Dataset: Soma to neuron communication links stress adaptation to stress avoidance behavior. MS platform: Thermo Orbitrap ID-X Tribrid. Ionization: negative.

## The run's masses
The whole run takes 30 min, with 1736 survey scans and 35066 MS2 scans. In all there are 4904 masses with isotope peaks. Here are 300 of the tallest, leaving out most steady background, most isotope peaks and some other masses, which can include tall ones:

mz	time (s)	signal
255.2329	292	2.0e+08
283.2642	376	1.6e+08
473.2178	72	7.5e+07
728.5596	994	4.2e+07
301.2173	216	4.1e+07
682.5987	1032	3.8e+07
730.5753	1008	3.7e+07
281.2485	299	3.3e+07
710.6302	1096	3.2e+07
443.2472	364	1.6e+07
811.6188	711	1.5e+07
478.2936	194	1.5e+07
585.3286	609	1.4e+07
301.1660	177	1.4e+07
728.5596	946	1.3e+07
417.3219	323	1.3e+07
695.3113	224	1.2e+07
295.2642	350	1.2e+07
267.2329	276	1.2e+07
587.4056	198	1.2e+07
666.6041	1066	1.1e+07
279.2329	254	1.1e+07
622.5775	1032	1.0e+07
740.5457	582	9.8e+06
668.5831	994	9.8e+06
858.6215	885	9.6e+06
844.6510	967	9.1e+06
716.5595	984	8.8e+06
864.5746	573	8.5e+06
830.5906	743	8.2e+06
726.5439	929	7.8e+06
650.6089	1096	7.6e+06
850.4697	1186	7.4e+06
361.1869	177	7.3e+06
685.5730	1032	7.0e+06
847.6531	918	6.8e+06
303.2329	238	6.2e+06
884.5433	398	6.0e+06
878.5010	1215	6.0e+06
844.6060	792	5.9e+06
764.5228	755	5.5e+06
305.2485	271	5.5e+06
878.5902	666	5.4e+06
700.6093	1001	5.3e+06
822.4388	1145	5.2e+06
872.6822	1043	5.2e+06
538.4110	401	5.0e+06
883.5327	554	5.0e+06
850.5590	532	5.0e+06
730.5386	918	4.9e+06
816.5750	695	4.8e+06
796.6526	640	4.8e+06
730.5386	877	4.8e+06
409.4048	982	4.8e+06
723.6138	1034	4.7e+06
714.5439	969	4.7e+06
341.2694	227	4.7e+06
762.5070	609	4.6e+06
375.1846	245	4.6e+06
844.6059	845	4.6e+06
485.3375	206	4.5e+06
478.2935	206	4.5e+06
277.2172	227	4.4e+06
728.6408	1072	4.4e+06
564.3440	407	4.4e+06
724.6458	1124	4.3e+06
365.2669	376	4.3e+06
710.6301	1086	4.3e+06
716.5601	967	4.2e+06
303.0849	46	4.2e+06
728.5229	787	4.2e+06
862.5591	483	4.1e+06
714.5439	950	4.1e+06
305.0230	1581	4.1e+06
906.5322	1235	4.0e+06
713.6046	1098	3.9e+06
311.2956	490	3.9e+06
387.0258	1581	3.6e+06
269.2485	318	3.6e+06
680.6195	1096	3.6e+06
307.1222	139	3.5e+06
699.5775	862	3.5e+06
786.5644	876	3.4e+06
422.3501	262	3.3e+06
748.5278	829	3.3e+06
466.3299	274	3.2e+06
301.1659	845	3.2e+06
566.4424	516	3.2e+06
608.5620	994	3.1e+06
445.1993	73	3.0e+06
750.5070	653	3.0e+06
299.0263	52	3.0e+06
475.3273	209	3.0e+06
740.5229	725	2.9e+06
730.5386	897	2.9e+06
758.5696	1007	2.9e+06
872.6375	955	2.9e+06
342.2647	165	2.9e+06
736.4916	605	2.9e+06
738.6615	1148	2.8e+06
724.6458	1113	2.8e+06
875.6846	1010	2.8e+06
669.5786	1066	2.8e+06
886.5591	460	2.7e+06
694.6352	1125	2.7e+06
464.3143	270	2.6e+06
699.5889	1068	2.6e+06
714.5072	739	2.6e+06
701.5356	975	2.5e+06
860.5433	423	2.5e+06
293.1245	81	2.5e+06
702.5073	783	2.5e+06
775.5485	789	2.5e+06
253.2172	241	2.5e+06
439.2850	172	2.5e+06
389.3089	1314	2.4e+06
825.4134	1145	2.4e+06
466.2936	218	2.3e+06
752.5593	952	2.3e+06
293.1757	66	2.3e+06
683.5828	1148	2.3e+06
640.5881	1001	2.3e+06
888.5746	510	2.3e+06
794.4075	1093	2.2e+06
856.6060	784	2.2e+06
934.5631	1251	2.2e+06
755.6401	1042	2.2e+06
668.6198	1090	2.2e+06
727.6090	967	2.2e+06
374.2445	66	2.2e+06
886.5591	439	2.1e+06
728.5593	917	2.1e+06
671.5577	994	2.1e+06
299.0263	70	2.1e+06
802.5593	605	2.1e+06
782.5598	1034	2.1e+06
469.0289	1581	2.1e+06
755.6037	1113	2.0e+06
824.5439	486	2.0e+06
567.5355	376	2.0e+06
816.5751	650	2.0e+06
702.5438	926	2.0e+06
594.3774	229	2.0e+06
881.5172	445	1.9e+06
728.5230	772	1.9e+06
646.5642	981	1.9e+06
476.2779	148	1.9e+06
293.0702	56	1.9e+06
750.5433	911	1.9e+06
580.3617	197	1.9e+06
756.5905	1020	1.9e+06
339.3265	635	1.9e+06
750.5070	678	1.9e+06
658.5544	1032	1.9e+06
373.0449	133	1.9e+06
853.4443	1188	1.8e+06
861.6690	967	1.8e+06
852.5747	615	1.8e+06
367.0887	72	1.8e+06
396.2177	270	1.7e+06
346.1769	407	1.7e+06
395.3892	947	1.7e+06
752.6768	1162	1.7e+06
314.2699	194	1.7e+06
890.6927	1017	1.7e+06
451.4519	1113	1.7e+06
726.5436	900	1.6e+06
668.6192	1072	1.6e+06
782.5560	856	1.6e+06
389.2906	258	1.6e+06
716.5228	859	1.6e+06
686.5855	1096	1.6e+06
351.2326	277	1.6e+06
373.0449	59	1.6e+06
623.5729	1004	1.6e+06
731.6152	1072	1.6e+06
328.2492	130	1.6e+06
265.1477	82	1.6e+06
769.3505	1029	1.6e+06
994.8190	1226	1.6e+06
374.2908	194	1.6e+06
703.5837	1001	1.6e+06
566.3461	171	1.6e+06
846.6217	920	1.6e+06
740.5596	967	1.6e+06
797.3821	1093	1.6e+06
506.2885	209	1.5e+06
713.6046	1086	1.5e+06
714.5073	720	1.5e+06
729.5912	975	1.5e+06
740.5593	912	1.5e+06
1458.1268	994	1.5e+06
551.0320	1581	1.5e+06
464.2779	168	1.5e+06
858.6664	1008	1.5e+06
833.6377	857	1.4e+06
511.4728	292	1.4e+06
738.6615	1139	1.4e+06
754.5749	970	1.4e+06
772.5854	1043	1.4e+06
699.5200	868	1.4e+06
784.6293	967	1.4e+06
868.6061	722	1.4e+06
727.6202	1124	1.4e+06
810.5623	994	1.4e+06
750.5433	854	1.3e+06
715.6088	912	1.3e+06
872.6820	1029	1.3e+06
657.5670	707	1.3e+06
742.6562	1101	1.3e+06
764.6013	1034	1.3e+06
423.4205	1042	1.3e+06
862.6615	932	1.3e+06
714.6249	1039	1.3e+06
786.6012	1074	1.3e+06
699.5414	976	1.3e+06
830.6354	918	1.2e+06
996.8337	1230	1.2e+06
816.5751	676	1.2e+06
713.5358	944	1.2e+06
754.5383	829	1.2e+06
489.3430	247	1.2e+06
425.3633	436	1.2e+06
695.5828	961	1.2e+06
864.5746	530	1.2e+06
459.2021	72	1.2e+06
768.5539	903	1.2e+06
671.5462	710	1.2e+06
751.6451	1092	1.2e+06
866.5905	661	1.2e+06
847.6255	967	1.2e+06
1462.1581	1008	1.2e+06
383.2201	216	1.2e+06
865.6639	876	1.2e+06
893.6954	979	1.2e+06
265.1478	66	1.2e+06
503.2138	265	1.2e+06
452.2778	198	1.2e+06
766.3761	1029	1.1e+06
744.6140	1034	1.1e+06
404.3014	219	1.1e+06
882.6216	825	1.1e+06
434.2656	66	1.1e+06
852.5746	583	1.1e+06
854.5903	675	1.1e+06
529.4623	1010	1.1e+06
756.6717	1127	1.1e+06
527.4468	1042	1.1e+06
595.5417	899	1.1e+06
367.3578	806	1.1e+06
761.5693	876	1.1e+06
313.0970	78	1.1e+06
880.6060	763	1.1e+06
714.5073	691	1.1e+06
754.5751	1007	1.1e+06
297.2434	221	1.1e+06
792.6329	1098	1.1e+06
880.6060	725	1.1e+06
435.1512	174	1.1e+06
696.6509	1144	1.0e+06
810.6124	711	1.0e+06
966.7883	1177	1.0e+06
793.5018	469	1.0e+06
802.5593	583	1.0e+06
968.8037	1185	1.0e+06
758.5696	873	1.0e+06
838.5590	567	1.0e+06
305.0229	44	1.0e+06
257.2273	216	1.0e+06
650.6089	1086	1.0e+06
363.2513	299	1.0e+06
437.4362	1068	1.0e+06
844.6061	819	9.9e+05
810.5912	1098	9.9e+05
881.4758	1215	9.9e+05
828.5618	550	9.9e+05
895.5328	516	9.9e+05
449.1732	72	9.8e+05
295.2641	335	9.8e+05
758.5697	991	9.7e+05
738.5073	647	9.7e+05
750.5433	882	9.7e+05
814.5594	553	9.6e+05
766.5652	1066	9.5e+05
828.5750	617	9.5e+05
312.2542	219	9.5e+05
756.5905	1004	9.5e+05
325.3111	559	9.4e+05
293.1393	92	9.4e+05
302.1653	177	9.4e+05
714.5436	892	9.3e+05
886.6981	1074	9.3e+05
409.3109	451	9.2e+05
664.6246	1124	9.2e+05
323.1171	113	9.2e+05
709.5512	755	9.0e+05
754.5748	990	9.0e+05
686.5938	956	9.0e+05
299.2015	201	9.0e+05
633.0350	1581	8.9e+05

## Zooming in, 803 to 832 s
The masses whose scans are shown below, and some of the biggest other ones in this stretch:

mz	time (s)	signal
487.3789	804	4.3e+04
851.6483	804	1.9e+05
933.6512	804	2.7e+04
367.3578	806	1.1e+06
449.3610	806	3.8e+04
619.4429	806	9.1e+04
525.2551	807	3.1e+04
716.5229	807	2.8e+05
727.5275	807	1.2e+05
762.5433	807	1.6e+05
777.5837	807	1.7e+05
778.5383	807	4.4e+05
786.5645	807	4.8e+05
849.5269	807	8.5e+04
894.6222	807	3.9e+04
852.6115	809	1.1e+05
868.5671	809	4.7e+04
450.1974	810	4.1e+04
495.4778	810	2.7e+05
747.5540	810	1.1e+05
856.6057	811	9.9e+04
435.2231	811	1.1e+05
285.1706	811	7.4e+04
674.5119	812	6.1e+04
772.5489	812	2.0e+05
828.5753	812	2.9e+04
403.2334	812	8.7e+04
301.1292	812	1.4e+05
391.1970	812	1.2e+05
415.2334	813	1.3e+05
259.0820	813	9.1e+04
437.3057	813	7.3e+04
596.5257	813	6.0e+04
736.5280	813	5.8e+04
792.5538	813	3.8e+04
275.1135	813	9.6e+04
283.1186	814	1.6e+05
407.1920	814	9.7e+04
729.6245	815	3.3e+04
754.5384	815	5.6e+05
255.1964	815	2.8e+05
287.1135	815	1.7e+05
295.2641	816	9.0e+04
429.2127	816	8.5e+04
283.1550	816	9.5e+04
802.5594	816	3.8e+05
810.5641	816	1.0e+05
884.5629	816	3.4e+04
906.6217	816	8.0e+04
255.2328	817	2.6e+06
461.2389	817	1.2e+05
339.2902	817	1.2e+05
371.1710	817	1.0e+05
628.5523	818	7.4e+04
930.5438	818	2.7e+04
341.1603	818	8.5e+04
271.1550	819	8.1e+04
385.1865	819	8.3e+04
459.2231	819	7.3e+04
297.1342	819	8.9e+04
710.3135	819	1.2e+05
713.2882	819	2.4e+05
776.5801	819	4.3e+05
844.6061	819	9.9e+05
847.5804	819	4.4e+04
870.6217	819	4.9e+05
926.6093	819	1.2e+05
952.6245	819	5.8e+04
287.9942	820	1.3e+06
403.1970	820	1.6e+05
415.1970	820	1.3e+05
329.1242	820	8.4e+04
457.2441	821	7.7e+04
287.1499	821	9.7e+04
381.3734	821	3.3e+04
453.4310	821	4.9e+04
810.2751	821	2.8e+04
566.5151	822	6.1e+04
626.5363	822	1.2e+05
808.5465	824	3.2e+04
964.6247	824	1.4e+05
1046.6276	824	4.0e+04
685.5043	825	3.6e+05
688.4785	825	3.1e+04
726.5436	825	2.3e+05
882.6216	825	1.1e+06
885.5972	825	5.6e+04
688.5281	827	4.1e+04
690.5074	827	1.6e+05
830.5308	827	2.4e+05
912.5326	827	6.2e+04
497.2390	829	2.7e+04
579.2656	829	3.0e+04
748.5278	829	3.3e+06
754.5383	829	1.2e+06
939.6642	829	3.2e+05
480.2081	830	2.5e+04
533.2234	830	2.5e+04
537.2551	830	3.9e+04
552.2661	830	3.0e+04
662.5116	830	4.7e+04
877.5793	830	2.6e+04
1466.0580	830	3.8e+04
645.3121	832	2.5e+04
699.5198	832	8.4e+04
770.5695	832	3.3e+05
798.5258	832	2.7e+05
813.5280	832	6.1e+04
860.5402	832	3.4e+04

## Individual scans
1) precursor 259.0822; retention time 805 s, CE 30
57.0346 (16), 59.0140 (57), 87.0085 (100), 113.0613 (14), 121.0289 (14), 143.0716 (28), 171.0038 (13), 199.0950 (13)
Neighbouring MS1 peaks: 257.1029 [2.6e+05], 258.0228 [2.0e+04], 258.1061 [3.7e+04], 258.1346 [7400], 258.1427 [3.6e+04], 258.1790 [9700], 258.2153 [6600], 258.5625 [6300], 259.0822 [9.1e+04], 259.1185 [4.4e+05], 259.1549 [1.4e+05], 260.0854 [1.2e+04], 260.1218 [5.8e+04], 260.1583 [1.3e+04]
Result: The ion is C11H15O7-.
Peaks: 57.0346: C3H5O-; 59.0140: C2H3O2-; 87.0085: C3H3O3-; 113.0613: C6H9O2-; 121.0289: C7H5O2-; 143.0716: C7H11O3-

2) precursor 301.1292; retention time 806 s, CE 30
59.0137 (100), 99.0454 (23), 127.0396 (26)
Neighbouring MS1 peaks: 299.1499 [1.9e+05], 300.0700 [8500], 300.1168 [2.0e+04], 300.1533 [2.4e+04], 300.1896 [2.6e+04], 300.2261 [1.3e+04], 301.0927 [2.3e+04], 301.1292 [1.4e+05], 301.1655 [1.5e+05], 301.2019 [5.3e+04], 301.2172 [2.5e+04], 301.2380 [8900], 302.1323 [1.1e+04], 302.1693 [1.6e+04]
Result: The ion is C14H21O7-.
Peaks: 59.0137: C2H3O2-; 99.0454: C5H7O2-; 127.0396: C6H7O3-

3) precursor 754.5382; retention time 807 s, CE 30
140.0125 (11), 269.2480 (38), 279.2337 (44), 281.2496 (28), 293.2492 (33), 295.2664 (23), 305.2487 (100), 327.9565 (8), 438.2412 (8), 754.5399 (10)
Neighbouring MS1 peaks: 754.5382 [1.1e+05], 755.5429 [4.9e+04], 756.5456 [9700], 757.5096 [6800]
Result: Level 3: PE 37:3 | C42H78NO8P | [M-H]-.
Peaks: 140.0125: C2H7NO4P-; 269.2480: C17H33O2-; 279.2337: C18H31O2-; 293.2492: C19H33O2-; 305.2487: C20H33O2-; 438.2412: C23H37NO5P-; 754.5399: C42H77NO8P- precursor

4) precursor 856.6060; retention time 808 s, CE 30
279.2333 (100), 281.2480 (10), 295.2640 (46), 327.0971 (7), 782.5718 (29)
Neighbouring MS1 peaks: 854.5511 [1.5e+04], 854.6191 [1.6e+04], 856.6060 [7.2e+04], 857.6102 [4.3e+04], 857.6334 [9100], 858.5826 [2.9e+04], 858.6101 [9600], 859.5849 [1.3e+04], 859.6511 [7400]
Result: The fragments point to phosphatidylcholine: PC 18:2_19:1, C45H84NO8P, [M+CH3COO]-. Double-bond positions are not determined.
Peaks: 279.2333: C18H31O2-; 281.2480: C18H33O2-; 295.2640: C19H35O2-; 782.5718: C44H81NO8P- (loss of C3H6O2)

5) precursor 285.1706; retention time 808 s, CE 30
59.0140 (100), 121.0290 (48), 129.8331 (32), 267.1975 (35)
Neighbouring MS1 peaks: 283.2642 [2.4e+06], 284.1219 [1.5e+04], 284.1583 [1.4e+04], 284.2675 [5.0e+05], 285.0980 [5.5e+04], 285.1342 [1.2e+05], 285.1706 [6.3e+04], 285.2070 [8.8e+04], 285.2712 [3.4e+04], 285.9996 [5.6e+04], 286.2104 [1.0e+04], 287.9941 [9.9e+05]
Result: The ion is C15H25O5-.
Peaks: 59.0140: C2H3O2-; 121.0290: C7H5O2-

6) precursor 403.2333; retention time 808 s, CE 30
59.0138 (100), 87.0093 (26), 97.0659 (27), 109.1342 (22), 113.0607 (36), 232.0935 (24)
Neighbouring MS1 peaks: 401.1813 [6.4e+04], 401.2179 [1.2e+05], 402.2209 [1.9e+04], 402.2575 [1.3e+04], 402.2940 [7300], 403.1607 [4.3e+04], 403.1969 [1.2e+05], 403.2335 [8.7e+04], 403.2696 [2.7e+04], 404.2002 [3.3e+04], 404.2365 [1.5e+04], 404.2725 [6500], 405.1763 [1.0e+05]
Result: The ion is C20H35O8-.
Peaks: 59.0138: C2H3O2-; 87.0093: C3H3O3-; 97.0659: C6H9O-; 113.0607: C6H9O2-

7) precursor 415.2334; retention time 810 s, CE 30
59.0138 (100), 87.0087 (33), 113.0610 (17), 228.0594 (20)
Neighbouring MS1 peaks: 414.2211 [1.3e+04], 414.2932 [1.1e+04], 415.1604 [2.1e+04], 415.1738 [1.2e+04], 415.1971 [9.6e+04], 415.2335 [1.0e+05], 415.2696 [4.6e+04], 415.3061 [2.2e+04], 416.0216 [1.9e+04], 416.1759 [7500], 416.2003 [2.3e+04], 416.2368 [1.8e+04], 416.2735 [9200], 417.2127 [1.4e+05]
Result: The ion is C21H35O8-. This scan alone may not settle the call. The spectrum may be mixed.
Peaks: 59.0138: C2H3O2-; 87.0087: C3H3O3-; 113.0610: C6H9O2-

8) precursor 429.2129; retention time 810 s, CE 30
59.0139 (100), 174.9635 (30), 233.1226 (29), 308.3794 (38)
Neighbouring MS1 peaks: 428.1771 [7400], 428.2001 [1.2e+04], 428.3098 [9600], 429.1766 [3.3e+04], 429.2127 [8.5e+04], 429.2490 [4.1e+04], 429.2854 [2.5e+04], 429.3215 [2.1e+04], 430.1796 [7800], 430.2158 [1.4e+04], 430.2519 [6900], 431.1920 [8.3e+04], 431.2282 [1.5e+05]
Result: The ion is C21H33O9-. This scan alone may not settle the call. The spectrum may be mixed.
Peaks: 59.0139: C2H3O2-

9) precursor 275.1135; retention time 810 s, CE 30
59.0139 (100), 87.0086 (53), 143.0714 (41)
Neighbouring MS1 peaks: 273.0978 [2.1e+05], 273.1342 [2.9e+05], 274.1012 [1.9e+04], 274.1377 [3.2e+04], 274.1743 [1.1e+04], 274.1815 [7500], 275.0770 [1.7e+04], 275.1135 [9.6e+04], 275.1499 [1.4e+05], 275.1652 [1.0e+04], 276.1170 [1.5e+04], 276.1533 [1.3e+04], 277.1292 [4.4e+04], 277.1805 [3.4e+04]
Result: Ion formula probably C12H19O7-. The spectrum may be mixed.
Peaks: 59.0139: C2H3O2-; 87.0086: C3H3O3-; 143.0714: C7H11O3-

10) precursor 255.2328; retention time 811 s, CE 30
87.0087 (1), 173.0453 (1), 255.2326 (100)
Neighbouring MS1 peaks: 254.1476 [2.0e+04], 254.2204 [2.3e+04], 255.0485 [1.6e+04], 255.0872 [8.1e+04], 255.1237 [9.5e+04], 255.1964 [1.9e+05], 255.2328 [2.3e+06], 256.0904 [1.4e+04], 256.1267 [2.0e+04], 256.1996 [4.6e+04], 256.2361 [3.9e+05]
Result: Ion formula probably C16H31O2-. May be an in-source fragment.

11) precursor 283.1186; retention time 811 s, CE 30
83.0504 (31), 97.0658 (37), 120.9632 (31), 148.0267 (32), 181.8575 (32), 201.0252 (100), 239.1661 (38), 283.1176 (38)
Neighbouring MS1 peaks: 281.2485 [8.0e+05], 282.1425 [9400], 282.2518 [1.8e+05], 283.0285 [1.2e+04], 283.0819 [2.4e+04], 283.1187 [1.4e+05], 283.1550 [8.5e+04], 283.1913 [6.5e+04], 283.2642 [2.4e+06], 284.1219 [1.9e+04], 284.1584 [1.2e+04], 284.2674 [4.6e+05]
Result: Ion formula probably C14H19O6-. This scan alone may not settle the call. The spectrum may be mixed.

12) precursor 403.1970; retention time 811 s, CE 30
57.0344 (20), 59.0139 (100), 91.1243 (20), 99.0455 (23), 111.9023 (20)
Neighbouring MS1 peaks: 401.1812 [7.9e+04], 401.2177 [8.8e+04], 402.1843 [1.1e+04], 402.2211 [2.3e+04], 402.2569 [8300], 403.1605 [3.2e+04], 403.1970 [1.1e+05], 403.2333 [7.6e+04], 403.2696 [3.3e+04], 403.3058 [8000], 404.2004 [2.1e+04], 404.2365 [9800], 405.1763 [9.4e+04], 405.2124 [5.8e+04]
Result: Ion formula probably C19H31O9-. The spectrum may be mixed.
Peaks: 57.0344: C3H5O-; 59.0139: C2H3O2-; 99.0455: C5H7O2-

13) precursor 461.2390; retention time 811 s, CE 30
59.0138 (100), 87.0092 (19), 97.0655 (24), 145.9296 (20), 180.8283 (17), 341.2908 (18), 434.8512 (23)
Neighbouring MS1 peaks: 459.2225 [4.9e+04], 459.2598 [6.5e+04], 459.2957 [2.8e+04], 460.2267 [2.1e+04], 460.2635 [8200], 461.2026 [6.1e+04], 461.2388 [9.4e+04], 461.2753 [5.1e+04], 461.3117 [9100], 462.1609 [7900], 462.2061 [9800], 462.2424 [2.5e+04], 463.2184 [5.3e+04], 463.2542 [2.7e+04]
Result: Ion formula probably C22H37O10-. The spectrum may be mixed.
Peaks: 59.0138: C2H3O2-; 87.0092: C3H3O3-; 97.0655: C6H9O-

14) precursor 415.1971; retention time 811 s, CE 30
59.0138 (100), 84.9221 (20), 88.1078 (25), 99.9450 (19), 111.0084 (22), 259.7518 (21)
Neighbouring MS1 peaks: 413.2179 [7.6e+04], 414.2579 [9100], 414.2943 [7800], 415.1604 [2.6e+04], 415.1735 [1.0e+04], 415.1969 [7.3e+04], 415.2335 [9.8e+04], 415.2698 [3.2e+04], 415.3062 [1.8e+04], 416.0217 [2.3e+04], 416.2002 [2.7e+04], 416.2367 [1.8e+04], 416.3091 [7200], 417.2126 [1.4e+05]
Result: The ion is C20H31O9-. This scan alone may not settle the call. The spectrum may be mixed.
Peaks: 59.0138: C2H3O2-; 111.0084: C5H3O3-

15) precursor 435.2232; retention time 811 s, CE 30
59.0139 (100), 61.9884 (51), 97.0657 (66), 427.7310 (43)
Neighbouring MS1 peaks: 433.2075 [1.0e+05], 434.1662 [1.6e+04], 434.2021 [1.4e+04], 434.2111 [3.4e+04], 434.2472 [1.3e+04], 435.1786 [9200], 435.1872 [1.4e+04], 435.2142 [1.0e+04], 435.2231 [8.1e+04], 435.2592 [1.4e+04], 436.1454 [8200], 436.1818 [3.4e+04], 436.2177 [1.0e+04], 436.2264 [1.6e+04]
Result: The ion is C20H35O10-. This scan alone may not settle the call.
Peaks: 59.0139: C2H3O2-; 97.0657: C6H9O-

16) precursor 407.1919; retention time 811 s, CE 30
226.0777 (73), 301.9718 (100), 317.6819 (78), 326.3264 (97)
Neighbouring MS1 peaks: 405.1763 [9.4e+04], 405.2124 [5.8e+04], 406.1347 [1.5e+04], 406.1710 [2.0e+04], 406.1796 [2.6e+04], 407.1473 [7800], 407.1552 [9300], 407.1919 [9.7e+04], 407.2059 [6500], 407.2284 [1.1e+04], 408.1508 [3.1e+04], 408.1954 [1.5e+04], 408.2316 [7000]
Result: The ion is C18H31O10-. This scan alone may not settle the call. Much of the strong signal is not assigned to this ion.

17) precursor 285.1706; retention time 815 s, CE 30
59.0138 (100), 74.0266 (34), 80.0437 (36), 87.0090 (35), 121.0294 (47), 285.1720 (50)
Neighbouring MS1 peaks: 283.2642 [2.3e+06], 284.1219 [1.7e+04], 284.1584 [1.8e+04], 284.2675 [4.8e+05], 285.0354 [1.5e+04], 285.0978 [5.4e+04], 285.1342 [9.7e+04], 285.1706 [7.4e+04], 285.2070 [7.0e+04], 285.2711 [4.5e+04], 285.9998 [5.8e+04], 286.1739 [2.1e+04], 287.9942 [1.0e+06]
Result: Ion formula probably C15H25O5-. The spectrum may be mixed.
Peaks: 59.0138: C2H3O2-; 87.0090: C3H3O3-; 121.0294: C7H5O2-; 285.1720: C15H25O5- precursor

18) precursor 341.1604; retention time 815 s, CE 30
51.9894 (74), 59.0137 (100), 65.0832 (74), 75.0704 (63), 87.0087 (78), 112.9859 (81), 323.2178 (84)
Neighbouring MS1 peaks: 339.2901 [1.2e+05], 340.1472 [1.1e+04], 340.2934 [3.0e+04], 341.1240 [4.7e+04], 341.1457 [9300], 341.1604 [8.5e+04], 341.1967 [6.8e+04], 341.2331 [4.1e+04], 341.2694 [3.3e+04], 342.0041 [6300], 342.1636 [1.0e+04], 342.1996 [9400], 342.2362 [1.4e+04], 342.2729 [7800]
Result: Ion formula probably C17H25O7-. This scan alone may not settle the call. Much of the strong signal is not assigned to this ion. The spectrum may be mixed.

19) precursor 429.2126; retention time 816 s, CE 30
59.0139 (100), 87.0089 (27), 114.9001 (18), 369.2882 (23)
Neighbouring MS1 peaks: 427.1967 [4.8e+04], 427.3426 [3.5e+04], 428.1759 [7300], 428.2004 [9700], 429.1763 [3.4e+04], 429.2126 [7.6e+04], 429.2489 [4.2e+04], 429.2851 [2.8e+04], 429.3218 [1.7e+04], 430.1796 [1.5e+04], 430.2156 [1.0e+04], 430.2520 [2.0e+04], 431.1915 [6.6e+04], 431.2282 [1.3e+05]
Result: The ion is C21H33O9-. This scan alone may not settle the call. The spectrum may be mixed.
Peaks: 59.0139: C2H3O2-; 87.0089: C3H3O3-

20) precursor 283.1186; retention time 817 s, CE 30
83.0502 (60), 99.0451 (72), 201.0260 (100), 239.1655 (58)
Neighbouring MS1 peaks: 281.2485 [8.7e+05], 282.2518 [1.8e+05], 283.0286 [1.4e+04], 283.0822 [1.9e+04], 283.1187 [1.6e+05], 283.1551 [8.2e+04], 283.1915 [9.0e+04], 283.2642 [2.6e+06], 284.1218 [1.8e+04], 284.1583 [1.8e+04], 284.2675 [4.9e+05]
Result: Ion formula probably C14H19O6-. This scan alone may not settle the call. The spectrum may be mixed.

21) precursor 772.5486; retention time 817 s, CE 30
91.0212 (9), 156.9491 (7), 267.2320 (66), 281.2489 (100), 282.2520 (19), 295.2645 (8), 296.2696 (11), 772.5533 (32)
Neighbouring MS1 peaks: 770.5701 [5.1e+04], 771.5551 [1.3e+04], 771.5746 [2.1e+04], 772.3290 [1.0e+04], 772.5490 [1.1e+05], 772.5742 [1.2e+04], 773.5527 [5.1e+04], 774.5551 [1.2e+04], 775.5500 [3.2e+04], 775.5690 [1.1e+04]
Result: Ion formula probably C42H79NO9P-.
Peaks: 267.2320: C17H31O2-; 281.2489: C18H33O2-; 295.2645: C19H35O2-; 772.5533: C42H79NO9P- precursor

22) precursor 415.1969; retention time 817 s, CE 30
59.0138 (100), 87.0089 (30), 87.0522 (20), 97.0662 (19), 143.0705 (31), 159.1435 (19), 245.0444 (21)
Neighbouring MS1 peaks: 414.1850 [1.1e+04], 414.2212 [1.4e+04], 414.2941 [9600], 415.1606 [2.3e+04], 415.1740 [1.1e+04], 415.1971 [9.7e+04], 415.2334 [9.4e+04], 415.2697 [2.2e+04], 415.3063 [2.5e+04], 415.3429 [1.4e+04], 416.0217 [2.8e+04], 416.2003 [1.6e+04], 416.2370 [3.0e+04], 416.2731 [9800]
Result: Ion formula probably C20H31O9-. The spectrum may be mixed.
Peaks: 59.0138: C2H3O2-; 87.0089: C3H3O3-; 97.0662: C6H9O-; 143.0705: C7H11O3-

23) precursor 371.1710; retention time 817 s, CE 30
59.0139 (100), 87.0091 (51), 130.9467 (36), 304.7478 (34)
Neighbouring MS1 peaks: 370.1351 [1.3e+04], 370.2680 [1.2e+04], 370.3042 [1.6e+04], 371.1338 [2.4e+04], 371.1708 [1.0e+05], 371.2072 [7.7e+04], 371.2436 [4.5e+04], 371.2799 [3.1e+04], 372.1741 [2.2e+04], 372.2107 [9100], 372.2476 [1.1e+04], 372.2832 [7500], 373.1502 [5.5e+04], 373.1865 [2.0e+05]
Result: Ion formula probably C18H27O8-. The spectrum may be mixed.
Peaks: 59.0139: C2H3O2-; 87.0091: C3H3O3-

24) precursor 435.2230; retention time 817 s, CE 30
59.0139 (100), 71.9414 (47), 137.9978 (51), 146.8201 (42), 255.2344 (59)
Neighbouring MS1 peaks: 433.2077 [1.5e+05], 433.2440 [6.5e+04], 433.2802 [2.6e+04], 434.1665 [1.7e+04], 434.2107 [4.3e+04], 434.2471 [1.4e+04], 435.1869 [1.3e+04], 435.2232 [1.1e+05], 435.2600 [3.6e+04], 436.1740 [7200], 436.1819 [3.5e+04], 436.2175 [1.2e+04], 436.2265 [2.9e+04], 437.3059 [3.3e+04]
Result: Ion formula probably C20H35O10-.

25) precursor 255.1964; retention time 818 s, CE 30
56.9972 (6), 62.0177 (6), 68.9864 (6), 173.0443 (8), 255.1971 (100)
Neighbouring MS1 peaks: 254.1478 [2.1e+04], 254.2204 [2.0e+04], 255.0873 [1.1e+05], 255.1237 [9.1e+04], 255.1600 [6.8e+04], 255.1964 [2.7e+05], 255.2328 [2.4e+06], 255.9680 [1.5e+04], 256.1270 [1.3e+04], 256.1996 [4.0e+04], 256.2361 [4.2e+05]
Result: Ion formula probably C15H27O3-. The spectrum may be mixed.

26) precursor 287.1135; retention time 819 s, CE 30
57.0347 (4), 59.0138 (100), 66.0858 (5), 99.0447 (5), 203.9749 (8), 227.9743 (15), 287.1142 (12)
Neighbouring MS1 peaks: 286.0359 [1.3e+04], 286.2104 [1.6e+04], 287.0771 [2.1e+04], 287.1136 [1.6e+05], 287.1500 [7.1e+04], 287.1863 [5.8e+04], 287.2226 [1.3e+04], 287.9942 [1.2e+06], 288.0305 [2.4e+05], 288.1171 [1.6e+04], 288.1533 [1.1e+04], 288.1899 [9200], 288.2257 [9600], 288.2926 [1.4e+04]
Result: Ion formula probably C13H19O7-. The spectrum may be mixed.
Peaks: 57.0347: C3H5O-; 59.0138: C2H3O2-; 99.0447: C5H7O2-; 287.1142: C13H19O7- precursor

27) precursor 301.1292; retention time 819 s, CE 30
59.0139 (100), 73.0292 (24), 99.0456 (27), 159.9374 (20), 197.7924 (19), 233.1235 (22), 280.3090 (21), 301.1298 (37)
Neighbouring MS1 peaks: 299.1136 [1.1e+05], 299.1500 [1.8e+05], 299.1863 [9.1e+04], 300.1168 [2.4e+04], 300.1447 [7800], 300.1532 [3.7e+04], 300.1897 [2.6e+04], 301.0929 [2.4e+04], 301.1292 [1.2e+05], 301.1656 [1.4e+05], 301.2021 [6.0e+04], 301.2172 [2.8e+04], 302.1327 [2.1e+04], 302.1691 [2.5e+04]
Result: Ion formula probably C14H21O7-. The spectrum may be mixed.
Peaks: 59.0139: C2H3O2-; 73.0292: C3H5O2-; 99.0456: C5H7O2-; 301.1298: C14H21O7- precursor

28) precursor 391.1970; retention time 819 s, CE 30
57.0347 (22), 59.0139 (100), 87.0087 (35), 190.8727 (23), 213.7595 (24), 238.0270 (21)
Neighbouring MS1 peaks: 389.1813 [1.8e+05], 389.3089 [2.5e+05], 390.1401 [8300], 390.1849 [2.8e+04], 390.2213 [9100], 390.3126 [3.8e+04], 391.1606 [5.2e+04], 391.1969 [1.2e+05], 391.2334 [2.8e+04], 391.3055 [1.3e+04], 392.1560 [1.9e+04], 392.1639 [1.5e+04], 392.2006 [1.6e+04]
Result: Ion formula probably C18H31O9-.
Peaks: 57.0347: C3H5O-; 59.0139: C2H3O2-; 87.0087: C3H3O3-

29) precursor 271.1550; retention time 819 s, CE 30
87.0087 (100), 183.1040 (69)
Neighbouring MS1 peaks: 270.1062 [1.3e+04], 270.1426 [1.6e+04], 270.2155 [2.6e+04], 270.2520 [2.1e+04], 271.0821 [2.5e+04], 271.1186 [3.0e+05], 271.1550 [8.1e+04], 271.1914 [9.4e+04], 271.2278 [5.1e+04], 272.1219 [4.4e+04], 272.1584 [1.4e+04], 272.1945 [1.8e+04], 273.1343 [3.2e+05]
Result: Ion formula probably C14H23O5-. The spectrum may be mixed.
Peaks: 87.0087: C3H3O3-

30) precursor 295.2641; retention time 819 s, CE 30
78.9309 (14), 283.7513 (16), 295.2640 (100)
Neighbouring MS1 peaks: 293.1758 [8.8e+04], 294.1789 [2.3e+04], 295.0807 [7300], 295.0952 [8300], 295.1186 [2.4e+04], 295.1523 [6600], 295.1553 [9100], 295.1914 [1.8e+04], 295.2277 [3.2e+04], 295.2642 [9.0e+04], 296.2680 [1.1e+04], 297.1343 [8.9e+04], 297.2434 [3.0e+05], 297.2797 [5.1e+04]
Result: Ion formula probably C19H35O2-. May be an in-source fragment. The spectrum may be mixed.

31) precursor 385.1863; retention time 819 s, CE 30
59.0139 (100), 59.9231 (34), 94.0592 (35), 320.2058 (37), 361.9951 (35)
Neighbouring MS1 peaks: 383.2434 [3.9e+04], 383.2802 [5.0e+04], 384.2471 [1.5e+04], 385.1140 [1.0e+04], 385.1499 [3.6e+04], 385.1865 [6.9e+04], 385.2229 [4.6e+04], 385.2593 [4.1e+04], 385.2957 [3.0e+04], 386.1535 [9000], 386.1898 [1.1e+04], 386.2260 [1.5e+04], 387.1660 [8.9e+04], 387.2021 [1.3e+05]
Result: Ion formula probably C19H29O8-. This scan alone may not settle the call. Much of the strong signal is not assigned to this ion. The spectrum may be mixed.

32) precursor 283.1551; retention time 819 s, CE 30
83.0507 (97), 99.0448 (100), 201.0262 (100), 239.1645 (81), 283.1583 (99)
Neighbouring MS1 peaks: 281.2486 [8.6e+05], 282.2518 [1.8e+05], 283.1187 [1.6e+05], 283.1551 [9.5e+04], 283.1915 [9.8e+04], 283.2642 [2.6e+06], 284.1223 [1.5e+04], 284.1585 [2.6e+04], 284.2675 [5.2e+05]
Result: Ion formula probably C15H23O5-. This scan alone may not settle the call. The spectrum may be mixed.
Peaks: 83.0507: C5H7O-; 99.0448: C5H7O2-; 239.1645: C14H23O3- (loss of CO2); 283.1583: C15H23O5- precursor

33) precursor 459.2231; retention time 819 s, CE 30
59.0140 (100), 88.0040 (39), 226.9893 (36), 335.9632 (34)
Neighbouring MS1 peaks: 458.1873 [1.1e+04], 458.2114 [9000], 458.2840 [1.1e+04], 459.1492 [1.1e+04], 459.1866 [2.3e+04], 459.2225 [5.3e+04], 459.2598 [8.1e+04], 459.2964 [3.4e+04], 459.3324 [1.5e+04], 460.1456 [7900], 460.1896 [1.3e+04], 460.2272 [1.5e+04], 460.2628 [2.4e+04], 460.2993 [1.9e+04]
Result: The ion is C22H35O10-. This scan alone may not settle the call. The spectrum may be mixed.

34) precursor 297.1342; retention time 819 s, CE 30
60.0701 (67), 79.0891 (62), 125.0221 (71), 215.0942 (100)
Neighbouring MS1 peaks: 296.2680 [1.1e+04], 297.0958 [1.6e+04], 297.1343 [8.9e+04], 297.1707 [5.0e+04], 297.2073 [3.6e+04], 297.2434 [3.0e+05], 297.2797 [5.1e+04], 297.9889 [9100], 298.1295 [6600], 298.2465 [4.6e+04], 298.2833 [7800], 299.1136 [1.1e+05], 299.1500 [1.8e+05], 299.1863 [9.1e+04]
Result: Ion formula probably C15H21O6-. This scan alone may not settle the call. The spectrum may be mixed.

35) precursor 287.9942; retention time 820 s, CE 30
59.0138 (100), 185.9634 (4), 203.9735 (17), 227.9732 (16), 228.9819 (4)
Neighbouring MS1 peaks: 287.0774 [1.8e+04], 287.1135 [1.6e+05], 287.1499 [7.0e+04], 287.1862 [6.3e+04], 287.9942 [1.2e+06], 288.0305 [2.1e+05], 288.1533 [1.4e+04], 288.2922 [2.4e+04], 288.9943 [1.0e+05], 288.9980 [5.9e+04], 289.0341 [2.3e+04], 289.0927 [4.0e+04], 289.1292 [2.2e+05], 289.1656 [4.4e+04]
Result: Ranked ion formulas (unconfirmed): C6H11NO8PS- 0.84. If right, neutral C6H12NO8PS, [M-H]-. If C6H11NO8PS-: peaks explained: 227.9732 C4H7NO6PS-, 203.9735 C2H7NO6PS-, 59.0138 C2H3O2-. Precursor loses C2H4O2 to 227.9732.

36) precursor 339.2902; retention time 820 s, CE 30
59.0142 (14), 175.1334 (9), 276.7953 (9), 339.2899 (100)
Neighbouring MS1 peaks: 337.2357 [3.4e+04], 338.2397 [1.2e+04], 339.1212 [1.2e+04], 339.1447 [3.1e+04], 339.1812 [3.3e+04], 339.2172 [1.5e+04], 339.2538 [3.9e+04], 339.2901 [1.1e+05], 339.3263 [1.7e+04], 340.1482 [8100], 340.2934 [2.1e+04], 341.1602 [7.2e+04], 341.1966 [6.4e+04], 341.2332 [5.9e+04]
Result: Ion formula probably C21H39O3-. The spectrum may be mixed.
Peaks: 59.0142: C2H3O2-; 175.1334: C9H19O3-; 339.2899: C21H39O3- precursor

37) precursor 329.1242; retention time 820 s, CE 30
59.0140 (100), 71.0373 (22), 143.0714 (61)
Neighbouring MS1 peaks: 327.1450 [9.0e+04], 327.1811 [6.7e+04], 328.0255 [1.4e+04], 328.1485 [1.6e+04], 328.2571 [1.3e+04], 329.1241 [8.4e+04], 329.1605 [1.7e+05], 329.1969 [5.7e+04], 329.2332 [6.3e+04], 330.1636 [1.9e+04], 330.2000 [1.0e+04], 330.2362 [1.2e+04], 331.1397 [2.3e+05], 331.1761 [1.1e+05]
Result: The ion is C15H21O8-. This scan alone may not settle the call. The spectrum may be mixed.
Peaks: 59.0140: C2H3O2-; 143.0714: C7H11O3-

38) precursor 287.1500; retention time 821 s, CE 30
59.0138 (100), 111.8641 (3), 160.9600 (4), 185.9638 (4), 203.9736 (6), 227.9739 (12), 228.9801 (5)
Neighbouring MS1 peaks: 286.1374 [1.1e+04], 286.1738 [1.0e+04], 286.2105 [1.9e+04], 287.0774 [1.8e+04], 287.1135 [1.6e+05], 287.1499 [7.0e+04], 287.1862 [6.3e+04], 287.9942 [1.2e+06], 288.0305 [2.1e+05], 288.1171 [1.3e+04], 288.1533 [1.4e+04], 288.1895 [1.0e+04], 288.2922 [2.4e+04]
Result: Ion formula probably C14H23O6-. The spectrum may be mixed.
Peaks: 59.0138: C2H3O2-

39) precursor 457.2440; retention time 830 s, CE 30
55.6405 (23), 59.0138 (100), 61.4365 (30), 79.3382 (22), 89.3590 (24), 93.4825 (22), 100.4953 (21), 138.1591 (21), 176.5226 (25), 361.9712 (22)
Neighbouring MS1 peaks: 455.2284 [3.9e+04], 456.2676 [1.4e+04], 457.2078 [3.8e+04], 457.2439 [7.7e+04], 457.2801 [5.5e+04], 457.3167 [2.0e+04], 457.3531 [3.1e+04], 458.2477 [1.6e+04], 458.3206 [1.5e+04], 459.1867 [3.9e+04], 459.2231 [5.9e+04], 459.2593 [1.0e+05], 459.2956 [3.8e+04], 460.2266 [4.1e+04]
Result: Ion formula probably C23H37O9-. This scan alone may not settle the call. Much of the strong signal is not assigned to this ion. The spectrum may be mixed.

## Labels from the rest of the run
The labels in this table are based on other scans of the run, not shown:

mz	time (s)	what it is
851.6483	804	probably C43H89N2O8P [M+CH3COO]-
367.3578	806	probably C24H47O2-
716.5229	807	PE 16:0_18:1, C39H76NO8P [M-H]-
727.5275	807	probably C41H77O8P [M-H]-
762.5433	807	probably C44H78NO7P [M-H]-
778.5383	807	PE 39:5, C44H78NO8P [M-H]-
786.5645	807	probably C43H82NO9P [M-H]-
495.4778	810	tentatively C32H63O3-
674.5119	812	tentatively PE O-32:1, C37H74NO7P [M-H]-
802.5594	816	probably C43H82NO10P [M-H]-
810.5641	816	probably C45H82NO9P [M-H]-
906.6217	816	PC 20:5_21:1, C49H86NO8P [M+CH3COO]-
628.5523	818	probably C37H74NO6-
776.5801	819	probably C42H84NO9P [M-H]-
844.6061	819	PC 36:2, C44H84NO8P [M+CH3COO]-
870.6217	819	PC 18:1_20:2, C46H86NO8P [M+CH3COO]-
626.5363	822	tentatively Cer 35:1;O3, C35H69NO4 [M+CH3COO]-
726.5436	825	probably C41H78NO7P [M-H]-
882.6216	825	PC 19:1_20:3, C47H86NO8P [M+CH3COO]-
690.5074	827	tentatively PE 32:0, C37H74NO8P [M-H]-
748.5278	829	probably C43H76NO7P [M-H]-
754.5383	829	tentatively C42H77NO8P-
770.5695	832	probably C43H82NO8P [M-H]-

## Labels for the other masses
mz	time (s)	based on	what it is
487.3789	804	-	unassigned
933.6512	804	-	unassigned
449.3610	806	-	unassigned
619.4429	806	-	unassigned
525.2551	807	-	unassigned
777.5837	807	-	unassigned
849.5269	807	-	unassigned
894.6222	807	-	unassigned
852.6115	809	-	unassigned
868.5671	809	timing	probably [M-H+CH3COONa]- of the molecule that gives 786.5645 (C43H82NO9P)
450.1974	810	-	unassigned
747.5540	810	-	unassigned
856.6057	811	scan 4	PC 18:2_19:1, C45H84NO8P [M+CH3COO]-
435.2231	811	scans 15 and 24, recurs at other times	probably C20H35O10- (perhaps background, or a peak's tail)
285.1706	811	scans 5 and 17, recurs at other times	C15H25O5- (perhaps background, or a peak's tail)
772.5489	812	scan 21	tentatively C42H79NO9P-
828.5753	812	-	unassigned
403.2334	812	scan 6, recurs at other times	C20H35O8- (perhaps background, or a peak's tail)
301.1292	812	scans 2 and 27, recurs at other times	C14H21O7- (perhaps background, or a peak's tail)
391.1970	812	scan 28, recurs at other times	tentatively C18H31O9- (perhaps background, or a peak's tail)
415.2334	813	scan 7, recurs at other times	probably C21H35O8- (the spectrum may be mixed) (perhaps background, or a peak's tail)
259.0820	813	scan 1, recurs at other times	C11H15O7- (perhaps background, or a peak's tail)
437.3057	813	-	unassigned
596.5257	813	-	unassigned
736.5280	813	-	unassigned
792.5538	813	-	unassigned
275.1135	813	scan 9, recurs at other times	tentatively C12H19O7- (the spectrum may be mixed) (perhaps background, or a peak's tail)
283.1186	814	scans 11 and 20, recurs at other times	tentatively C14H19O6- (the spectrum may be mixed) (perhaps background, or a peak's tail)
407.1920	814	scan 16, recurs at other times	probably C18H31O10- (the spectrum may be mixed) (perhaps background, or a peak's tail)
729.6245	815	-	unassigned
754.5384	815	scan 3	PE 37:3, C42H78NO8P [M-H]-
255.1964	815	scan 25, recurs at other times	tentatively C15H27O3- (the spectrum may be mixed) (perhaps background, or a peak's tail)
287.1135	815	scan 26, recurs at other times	tentatively C13H19O7- (the spectrum may be mixed) (perhaps background, or a peak's tail)
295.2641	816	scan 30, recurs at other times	tentatively C19H35O2- (the spectrum may be mixed) (perhaps background, or a peak's tail)
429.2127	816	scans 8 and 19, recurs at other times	probably C21H33O9- (the spectrum may be mixed) (perhaps background, or a peak's tail)
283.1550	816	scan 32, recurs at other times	tentatively C15H23O5- (the spectrum may be mixed) (perhaps background, or a peak's tail)
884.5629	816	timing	probably [M-H+CH3COONa]- of the molecule that gives 802.5594 (C43H82NO10P)
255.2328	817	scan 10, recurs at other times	tentatively C16H31O2- (perhaps background, or a peak's tail)
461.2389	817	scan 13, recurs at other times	tentatively C22H37O10- (the spectrum may be mixed) (perhaps background, or a peak's tail)
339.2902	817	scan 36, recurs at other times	tentatively C21H39O3- (the spectrum may be mixed) (perhaps background, or a peak's tail)
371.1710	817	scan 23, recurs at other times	tentatively C18H27O8- (the spectrum may be mixed) (perhaps background, or a peak's tail)
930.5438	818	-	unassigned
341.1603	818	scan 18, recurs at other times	tentatively C17H25O7- (the spectrum may be mixed) (perhaps background, or a peak's tail)
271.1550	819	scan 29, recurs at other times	tentatively C14H23O5- (the spectrum may be mixed) (perhaps background, or a peak's tail)
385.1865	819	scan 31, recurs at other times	tentatively C19H29O8- (the spectrum may be mixed) (perhaps background, or a peak's tail)
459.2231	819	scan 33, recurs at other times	probably C22H35O10- (the spectrum may be mixed) (perhaps background, or a peak's tail)
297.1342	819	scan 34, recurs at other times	tentatively C15H21O6- (the spectrum may be mixed) (perhaps background, or a peak's tail)
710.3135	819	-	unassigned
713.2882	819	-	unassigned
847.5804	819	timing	probably [M+NO3]- of the molecule that gives 844.6061 (PC 36:2)
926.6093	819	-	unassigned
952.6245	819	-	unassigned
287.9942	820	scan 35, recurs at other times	unassigned (perhaps background, or a peak's tail)
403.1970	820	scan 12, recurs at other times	tentatively C19H31O9- (the spectrum may be mixed) (perhaps background, or a peak's tail)
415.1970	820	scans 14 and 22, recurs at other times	probably C20H31O9- (the spectrum may be mixed) (perhaps background, or a peak's tail)
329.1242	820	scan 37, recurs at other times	probably C15H21O8- (the spectrum may be mixed) (perhaps background, or a peak's tail)
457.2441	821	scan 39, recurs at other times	tentatively C23H37O9- (the spectrum may be mixed) (perhaps background, or a peak's tail)
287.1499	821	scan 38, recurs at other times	tentatively C14H23O6- (the spectrum may be mixed) (perhaps background, or a peak's tail)
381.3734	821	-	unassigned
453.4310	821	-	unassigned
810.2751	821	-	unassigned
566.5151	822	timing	probably [M-H]- of the molecule that gives 626.5363 (tentatively Cer 35:1;O3)
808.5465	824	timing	probably [M-H+CH3COONa]- of the molecule that gives 726.5436 (C41H78NO7P)
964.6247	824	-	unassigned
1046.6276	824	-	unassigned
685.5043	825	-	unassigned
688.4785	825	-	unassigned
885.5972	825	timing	probably [M+NO3]- of the molecule that gives 882.6216 (PC 19:1_20:3)
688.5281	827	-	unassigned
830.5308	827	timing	probably [M-H+CH3COONa]- of the molecule that gives 748.5278 (C43H76NO7P)
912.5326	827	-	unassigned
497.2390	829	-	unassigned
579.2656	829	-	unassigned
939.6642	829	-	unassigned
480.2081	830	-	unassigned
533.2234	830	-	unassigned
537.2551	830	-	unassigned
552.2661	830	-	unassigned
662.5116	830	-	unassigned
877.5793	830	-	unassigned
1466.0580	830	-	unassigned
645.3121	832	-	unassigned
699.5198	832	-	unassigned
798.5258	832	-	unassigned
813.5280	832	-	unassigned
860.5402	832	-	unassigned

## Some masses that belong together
- At 807 s, 2 masses probably come from one molecule, C43H82NO9P: 786.5645 [M-H]- and 868.5671 [M-H+CH3COONa]-.
- At 816 s, 2 masses probably come from one molecule, C43H82NO10P: 802.5594 [M-H]- and 884.5629 [M-H+CH3COONa]-.
- At 819 s, 2 masses probably come from one molecule, PC 36:2 (C44H84NO8P): 844.6061 [M+CH3COO]- and 847.5804 [M+NO3]-.
- At 822 s, 2 masses probably come from one molecule, tentatively Cer 35:1;O3 (C35H69NO4): 626.5363 [M+CH3COO]- and 566.5151 [M-H]-.
- At 825 s, 2 masses probably come from one molecule, PC 19:1_20:3 (C47H86NO8P): 882.6216 [M+CH3COO]- and 885.5972 [M+NO3]-.
- At 825 s, 2 masses probably come from one molecule, C41H78NO7P: 726.5436 [M-H]- and 808.5465 [M-H+CH3COONa]-.
- At 829 s, 2 masses probably come from one molecule, C43H76NO7P: 748.5278 [M-H]- and 830.5308 [M-H+CH3COONa]-.